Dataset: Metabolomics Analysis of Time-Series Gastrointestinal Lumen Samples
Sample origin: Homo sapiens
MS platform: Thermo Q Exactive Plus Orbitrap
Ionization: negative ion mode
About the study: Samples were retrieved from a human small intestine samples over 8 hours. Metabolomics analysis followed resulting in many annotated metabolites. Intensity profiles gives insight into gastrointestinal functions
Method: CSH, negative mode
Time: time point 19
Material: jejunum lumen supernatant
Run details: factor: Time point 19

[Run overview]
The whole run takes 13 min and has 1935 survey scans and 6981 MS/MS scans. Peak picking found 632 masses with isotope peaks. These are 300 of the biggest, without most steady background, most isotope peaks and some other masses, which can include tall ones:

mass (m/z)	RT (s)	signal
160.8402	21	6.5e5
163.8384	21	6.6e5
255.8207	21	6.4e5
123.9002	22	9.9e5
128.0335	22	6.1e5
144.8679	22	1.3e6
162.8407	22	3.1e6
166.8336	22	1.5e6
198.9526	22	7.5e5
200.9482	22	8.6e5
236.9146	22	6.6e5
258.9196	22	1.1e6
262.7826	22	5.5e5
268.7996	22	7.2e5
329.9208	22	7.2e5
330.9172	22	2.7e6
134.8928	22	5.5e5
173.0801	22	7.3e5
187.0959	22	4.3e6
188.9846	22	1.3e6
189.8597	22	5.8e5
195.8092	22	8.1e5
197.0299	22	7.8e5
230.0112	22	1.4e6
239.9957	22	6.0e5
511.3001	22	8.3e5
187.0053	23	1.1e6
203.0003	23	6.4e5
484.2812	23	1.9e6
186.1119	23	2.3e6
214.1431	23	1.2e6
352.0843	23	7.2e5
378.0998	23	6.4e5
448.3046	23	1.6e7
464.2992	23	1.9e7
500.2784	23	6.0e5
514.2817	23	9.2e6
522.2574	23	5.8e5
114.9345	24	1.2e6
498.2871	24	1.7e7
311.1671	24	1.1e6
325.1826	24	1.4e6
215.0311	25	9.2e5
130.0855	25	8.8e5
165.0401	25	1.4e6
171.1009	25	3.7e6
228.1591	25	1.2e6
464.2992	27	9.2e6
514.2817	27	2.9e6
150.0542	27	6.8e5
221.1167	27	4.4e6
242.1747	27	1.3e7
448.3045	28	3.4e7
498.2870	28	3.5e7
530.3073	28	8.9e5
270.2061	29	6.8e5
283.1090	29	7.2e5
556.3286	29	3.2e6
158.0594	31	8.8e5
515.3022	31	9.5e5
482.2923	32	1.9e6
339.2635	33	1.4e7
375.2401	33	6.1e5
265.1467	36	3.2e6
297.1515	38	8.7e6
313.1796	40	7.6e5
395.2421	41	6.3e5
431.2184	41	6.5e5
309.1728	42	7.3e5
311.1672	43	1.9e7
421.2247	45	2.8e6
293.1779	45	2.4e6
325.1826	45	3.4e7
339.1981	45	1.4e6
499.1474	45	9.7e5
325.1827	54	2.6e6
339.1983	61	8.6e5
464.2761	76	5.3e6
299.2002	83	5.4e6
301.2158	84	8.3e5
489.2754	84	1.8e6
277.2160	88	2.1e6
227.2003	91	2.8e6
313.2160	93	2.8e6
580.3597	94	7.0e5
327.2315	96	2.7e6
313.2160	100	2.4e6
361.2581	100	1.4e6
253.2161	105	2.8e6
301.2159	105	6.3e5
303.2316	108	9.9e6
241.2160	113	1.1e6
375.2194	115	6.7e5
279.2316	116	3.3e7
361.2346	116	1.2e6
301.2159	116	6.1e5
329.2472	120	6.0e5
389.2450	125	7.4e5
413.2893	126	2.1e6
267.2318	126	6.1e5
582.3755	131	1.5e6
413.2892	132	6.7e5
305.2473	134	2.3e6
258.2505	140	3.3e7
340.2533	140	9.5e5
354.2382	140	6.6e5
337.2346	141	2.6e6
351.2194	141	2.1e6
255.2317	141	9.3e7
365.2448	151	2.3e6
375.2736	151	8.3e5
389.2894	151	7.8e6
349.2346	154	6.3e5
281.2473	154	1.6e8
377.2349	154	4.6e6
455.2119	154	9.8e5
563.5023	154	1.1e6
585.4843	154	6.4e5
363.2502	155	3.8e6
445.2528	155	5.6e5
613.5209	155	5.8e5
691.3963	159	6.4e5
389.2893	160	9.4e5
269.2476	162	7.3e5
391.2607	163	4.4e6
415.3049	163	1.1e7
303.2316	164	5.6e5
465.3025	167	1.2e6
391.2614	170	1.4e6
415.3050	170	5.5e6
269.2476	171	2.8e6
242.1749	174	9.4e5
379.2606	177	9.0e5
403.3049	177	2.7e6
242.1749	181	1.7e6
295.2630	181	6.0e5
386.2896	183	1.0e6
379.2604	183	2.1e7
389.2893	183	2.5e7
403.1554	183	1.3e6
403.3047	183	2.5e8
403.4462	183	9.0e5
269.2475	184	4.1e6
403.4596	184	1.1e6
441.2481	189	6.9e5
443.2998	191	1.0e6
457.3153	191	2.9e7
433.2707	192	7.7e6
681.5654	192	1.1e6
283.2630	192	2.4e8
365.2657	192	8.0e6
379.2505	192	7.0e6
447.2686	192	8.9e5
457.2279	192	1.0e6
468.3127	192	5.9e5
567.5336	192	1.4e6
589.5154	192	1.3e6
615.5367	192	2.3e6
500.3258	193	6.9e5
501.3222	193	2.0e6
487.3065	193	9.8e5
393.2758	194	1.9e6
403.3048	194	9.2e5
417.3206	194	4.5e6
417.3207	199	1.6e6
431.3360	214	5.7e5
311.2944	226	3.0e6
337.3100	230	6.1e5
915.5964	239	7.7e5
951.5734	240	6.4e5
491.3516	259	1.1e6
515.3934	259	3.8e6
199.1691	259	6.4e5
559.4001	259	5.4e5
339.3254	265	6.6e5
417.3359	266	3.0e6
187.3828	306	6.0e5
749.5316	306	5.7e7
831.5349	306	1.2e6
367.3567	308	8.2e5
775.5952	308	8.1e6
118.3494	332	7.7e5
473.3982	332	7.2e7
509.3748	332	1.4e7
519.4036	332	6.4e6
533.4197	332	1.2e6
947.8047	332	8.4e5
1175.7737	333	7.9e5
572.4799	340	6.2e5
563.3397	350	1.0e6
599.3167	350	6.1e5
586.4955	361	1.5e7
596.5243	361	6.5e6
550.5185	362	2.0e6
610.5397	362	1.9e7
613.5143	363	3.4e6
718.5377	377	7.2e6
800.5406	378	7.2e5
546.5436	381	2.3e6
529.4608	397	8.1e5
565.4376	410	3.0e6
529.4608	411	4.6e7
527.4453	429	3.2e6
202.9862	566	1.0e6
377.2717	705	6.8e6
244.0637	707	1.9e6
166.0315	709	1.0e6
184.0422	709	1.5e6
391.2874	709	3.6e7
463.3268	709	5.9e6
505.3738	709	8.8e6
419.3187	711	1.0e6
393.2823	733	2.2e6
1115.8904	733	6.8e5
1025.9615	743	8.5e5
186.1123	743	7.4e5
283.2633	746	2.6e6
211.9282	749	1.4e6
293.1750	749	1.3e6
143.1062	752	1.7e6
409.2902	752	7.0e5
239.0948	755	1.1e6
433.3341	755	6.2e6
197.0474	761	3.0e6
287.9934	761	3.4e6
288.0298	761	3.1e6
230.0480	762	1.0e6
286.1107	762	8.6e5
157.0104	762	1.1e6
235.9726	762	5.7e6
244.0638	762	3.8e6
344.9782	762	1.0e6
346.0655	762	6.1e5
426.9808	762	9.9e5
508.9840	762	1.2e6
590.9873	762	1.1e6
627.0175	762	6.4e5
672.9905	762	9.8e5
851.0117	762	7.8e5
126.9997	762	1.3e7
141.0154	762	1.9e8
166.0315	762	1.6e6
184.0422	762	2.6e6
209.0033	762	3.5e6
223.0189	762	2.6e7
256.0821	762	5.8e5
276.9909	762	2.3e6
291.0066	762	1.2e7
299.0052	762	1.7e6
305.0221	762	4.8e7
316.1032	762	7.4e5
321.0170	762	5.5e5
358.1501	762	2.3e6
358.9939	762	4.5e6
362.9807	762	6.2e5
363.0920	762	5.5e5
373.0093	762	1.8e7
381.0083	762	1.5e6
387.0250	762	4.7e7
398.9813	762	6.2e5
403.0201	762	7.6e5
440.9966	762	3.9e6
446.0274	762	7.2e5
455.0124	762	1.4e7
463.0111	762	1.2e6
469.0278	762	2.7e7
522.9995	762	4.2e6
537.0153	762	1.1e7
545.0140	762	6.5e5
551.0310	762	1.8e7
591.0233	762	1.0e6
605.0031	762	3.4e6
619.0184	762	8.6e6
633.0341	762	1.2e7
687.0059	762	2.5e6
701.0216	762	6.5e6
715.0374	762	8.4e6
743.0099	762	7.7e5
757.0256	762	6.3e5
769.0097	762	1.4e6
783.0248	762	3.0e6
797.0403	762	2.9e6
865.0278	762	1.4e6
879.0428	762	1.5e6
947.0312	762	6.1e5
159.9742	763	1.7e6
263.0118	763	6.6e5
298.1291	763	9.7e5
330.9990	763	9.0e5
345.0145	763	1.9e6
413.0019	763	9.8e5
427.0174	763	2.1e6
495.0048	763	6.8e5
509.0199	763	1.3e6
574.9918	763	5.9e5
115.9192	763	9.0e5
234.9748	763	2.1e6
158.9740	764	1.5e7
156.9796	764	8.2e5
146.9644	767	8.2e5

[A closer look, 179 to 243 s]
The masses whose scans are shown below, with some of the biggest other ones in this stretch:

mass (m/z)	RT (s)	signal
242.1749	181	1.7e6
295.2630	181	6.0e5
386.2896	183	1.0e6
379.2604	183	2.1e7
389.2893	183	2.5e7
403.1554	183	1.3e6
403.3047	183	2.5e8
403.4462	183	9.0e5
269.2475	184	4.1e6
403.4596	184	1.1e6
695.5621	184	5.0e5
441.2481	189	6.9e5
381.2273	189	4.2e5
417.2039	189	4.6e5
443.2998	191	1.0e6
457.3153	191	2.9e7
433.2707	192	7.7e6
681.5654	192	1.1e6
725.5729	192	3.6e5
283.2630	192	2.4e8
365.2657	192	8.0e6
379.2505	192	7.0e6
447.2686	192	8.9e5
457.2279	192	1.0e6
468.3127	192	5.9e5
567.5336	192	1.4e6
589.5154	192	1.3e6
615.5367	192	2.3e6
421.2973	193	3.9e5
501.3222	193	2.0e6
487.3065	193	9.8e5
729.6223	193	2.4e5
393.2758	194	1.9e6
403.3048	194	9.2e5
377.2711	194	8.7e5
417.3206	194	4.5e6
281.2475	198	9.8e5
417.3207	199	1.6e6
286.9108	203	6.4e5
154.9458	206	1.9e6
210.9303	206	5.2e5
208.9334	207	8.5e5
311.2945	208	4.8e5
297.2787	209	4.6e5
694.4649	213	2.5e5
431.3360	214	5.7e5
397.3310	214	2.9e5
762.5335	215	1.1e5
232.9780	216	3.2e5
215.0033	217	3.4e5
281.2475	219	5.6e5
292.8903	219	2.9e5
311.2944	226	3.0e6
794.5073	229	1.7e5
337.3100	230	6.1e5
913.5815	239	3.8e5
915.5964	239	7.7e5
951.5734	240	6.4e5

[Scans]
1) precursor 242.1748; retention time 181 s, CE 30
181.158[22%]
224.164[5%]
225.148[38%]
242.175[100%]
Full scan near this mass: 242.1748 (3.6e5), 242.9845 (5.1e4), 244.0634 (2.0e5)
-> Mass differences fit NH3 to 225.148, H2O to 224.164.

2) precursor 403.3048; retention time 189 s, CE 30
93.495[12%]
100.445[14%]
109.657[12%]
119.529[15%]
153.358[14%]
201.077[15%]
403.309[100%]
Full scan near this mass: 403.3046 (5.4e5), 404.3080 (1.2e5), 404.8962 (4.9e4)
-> Tentative composition C22H43O6-. A better scan would help confirm this.

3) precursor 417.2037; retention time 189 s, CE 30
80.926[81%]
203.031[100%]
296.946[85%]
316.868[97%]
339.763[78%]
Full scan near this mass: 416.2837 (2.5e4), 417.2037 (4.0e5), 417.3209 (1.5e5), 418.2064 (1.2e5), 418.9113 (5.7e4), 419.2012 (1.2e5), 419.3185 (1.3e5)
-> Tentative composition C22H29N2O6-. Much of the strong signal is not assigned to this ion.

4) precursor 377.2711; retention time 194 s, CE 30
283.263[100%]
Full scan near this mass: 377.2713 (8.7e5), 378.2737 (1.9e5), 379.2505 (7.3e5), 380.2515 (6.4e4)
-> Ion formula C23H37O4-; adduct and structure open.

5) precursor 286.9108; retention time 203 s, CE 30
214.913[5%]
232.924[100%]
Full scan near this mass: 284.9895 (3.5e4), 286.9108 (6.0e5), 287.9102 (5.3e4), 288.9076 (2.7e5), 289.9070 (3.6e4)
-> Likely inorganic or metal-containing ion. A better scan would help confirm this.

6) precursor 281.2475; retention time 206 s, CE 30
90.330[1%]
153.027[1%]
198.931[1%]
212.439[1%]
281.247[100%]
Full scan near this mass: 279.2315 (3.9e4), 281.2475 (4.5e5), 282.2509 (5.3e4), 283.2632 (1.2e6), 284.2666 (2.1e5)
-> Tentative composition C18H33O2-. A better scan would help confirm this.

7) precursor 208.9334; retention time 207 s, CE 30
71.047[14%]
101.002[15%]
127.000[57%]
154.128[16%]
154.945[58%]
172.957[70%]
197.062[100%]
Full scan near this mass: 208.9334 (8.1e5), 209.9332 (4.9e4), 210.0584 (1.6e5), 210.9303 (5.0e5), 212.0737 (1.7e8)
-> Tentative composition C7H4Cl3O-. A better scan would help confirm this. Much of the strong signal is not assigned to this ion.

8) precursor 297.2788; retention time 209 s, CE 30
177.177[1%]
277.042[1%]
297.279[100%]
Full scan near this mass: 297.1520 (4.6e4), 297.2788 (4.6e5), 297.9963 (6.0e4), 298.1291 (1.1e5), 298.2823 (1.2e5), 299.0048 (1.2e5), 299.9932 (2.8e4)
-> Tentative composition C19H37O2-. A better scan would help confirm this.

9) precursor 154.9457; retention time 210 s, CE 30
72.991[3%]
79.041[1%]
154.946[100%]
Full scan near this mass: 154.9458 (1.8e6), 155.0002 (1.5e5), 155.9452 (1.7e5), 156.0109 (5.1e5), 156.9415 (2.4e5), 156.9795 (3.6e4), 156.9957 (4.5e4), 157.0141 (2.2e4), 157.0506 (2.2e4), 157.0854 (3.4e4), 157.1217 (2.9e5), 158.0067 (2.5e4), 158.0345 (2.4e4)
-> Likely inorganic or metal-containing ion. A better scan would help confirm this.

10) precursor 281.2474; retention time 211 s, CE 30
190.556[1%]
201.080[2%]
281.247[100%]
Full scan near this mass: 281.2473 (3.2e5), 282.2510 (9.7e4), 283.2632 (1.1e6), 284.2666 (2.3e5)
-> Tentative composition C18H33O2-. A better scan would help confirm this.

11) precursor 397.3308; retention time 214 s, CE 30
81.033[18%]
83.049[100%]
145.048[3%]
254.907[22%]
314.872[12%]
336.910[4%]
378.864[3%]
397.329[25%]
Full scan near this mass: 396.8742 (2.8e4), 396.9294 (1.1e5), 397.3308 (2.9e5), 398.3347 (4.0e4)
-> Ion C24H45O4-, likely [M-H]- of C24H46O4; structure open. Much of the strong signal is not assigned to this ion.

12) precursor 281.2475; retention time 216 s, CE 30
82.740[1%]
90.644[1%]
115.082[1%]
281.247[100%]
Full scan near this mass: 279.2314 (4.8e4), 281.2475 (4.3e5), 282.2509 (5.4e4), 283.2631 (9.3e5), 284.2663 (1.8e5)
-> Tentative composition C18H33O2-. A better scan would help confirm this.

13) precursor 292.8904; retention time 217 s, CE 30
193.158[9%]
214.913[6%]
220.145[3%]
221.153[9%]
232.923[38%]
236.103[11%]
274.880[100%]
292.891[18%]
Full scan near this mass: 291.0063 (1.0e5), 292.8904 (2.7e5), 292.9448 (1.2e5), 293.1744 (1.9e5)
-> Likely inorganic or metal-containing ion. The spectrum may be mixed.

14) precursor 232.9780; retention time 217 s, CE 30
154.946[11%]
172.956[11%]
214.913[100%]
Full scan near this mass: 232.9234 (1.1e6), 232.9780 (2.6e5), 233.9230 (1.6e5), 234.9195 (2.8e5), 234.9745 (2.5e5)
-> Likely inorganic or metal-containing ion. The spectrum may be mixed.

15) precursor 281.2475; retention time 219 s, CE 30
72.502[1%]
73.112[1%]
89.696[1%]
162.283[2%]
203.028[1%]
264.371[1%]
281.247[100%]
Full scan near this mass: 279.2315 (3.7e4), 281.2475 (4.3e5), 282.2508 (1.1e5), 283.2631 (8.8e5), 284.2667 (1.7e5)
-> Tentative composition C18H33O2-. A better scan would help confirm this.

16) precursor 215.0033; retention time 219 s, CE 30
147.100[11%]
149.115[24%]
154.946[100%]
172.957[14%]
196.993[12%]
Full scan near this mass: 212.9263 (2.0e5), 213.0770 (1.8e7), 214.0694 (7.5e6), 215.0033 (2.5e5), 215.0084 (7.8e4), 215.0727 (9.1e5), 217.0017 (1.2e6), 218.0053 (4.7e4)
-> Candidate ion formulas, none certain: C10H9Cl2O-, score 0.55; C9H9ClO2P-, score 0.13. Top candidate: [M-H]- of C10H10Cl2O. If C10H9Cl2O-: assigned product ions: 196.993 C10H7Cl2-, 172.957 C7H3Cl2O-. The spectrum may be mixed.

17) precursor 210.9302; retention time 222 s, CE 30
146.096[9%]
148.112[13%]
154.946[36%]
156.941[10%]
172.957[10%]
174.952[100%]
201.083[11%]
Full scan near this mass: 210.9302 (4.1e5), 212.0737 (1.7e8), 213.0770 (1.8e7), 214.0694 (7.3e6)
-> Likely inorganic or metal-containing ion.

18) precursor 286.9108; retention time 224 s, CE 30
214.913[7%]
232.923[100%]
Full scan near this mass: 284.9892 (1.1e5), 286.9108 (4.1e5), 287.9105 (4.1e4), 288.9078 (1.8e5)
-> Likely inorganic or metal-containing ion.

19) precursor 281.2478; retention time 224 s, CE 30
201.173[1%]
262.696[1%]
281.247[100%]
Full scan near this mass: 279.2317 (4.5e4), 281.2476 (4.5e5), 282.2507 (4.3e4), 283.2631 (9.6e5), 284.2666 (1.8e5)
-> Tentative composition C18H33O2-. A better scan would help confirm this.

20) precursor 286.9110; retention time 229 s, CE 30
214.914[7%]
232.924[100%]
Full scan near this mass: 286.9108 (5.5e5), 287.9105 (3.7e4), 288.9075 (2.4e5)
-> Likely metal adduct ion.

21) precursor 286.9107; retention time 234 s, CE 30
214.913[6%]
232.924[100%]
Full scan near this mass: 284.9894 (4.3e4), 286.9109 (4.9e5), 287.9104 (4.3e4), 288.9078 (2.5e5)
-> Likely inorganic or metal-containing ion. A better scan would help confirm this.

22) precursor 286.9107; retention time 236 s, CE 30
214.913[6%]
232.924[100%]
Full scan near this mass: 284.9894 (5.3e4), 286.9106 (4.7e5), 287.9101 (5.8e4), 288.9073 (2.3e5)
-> Likely inorganic or metal-containing ion. A better scan would help confirm this.

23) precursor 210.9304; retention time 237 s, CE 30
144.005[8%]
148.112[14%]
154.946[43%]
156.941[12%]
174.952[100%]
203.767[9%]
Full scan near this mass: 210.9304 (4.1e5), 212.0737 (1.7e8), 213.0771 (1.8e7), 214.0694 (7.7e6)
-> Likely inorganic or metal-containing ion.

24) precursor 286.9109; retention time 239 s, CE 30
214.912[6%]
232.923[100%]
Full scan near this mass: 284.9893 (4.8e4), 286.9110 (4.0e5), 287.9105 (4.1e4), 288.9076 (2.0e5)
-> Likely inorganic or metal-containing ion. A better scan would help confirm this.

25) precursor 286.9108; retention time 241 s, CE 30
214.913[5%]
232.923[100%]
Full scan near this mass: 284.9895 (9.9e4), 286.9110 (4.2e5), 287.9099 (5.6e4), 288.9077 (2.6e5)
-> Likely inorganic or metal-containing ion. A better scan would help confirm this.

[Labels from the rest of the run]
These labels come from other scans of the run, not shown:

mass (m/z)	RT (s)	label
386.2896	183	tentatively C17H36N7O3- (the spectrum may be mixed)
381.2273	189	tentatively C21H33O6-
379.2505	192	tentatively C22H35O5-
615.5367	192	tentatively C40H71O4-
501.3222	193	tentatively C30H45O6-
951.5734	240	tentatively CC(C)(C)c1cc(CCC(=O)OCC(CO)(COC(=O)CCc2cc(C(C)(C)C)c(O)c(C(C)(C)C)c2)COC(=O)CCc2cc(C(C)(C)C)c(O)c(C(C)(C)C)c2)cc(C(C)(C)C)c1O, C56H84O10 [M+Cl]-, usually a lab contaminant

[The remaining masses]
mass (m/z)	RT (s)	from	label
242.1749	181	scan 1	unassigned
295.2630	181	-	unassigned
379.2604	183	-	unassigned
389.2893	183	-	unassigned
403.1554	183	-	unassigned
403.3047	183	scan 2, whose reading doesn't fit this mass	unassigned
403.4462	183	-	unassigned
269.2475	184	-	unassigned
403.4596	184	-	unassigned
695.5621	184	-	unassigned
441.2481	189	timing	probably [M+CH3COO]- of the molecule that gives 381.2273 (tentatively C21H34O6)
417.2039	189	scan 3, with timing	tentatively C22H29N2O6- (the spectrum may be mixed), though it may just be [M+Cl]- of the molecule that gives 381.2273 (tentatively C21H34O6)
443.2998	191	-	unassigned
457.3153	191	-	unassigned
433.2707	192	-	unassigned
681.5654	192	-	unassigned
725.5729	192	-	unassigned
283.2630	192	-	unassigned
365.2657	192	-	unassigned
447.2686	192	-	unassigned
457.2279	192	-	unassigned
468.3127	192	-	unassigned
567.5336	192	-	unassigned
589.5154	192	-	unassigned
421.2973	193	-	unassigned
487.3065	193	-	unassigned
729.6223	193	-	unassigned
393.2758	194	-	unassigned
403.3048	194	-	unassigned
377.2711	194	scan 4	probably C23H37O4-
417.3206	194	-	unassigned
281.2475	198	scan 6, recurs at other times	tentatively C18H33O2- (perhaps background, or a peak's tail)
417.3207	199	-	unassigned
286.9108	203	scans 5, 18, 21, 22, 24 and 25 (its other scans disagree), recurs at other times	probably an inorganic or metal-containing ion (perhaps background, or a peak's tail)
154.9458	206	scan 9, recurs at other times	probably an inorganic or metal-containing ion (perhaps background, or a peak's tail)
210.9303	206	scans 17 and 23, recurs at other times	probably an inorganic or metal-containing ion (perhaps background, or a peak's tail)
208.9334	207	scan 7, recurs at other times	tentatively C7H4Cl3O- (the spectrum may be mixed) (perhaps background, or a peak's tail)
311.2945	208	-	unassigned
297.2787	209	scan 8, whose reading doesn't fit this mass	unassigned
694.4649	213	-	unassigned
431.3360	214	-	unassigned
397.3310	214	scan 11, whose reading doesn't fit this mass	unassigned
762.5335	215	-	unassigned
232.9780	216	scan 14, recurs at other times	probably an inorganic or metal-containing ion (perhaps background, or a peak's tail)
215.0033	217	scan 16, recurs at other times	unassigned (perhaps background, or a peak's tail)
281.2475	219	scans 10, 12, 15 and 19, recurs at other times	tentatively C18H33O2- (perhaps background, or a peak's tail)
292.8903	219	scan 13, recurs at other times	probably an inorganic or metal-containing ion (perhaps background, or a peak's tail)
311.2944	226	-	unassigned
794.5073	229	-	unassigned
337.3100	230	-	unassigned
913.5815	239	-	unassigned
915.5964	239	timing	probably [M-H]- of the molecule that gives 951.5734 (C56H84O10), usually a lab contaminant

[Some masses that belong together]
- At 189 s, 2 masses probably come from one molecule, C21H34O6: 381.2273 [M-H]- and 441.2481 [M+CH3COO]-.
- At 240 s, 2 masses probably come from one molecule, tentatively CC(C)(C)c1cc(CCC(=O)OCC(CO)(COC(=O)CCc2cc(C(C)(C)C)c(O)c(C(C)(C)C)c2)COC(=O)CCc2cc(C(C)(C)C)c(O)c(C(C)(C)C)c2)cc(C(C)(C)C)c1O (C56H84O10), usually a lab contaminant: 951.5734 [M+Cl]- and 915.5964 [M-H]-.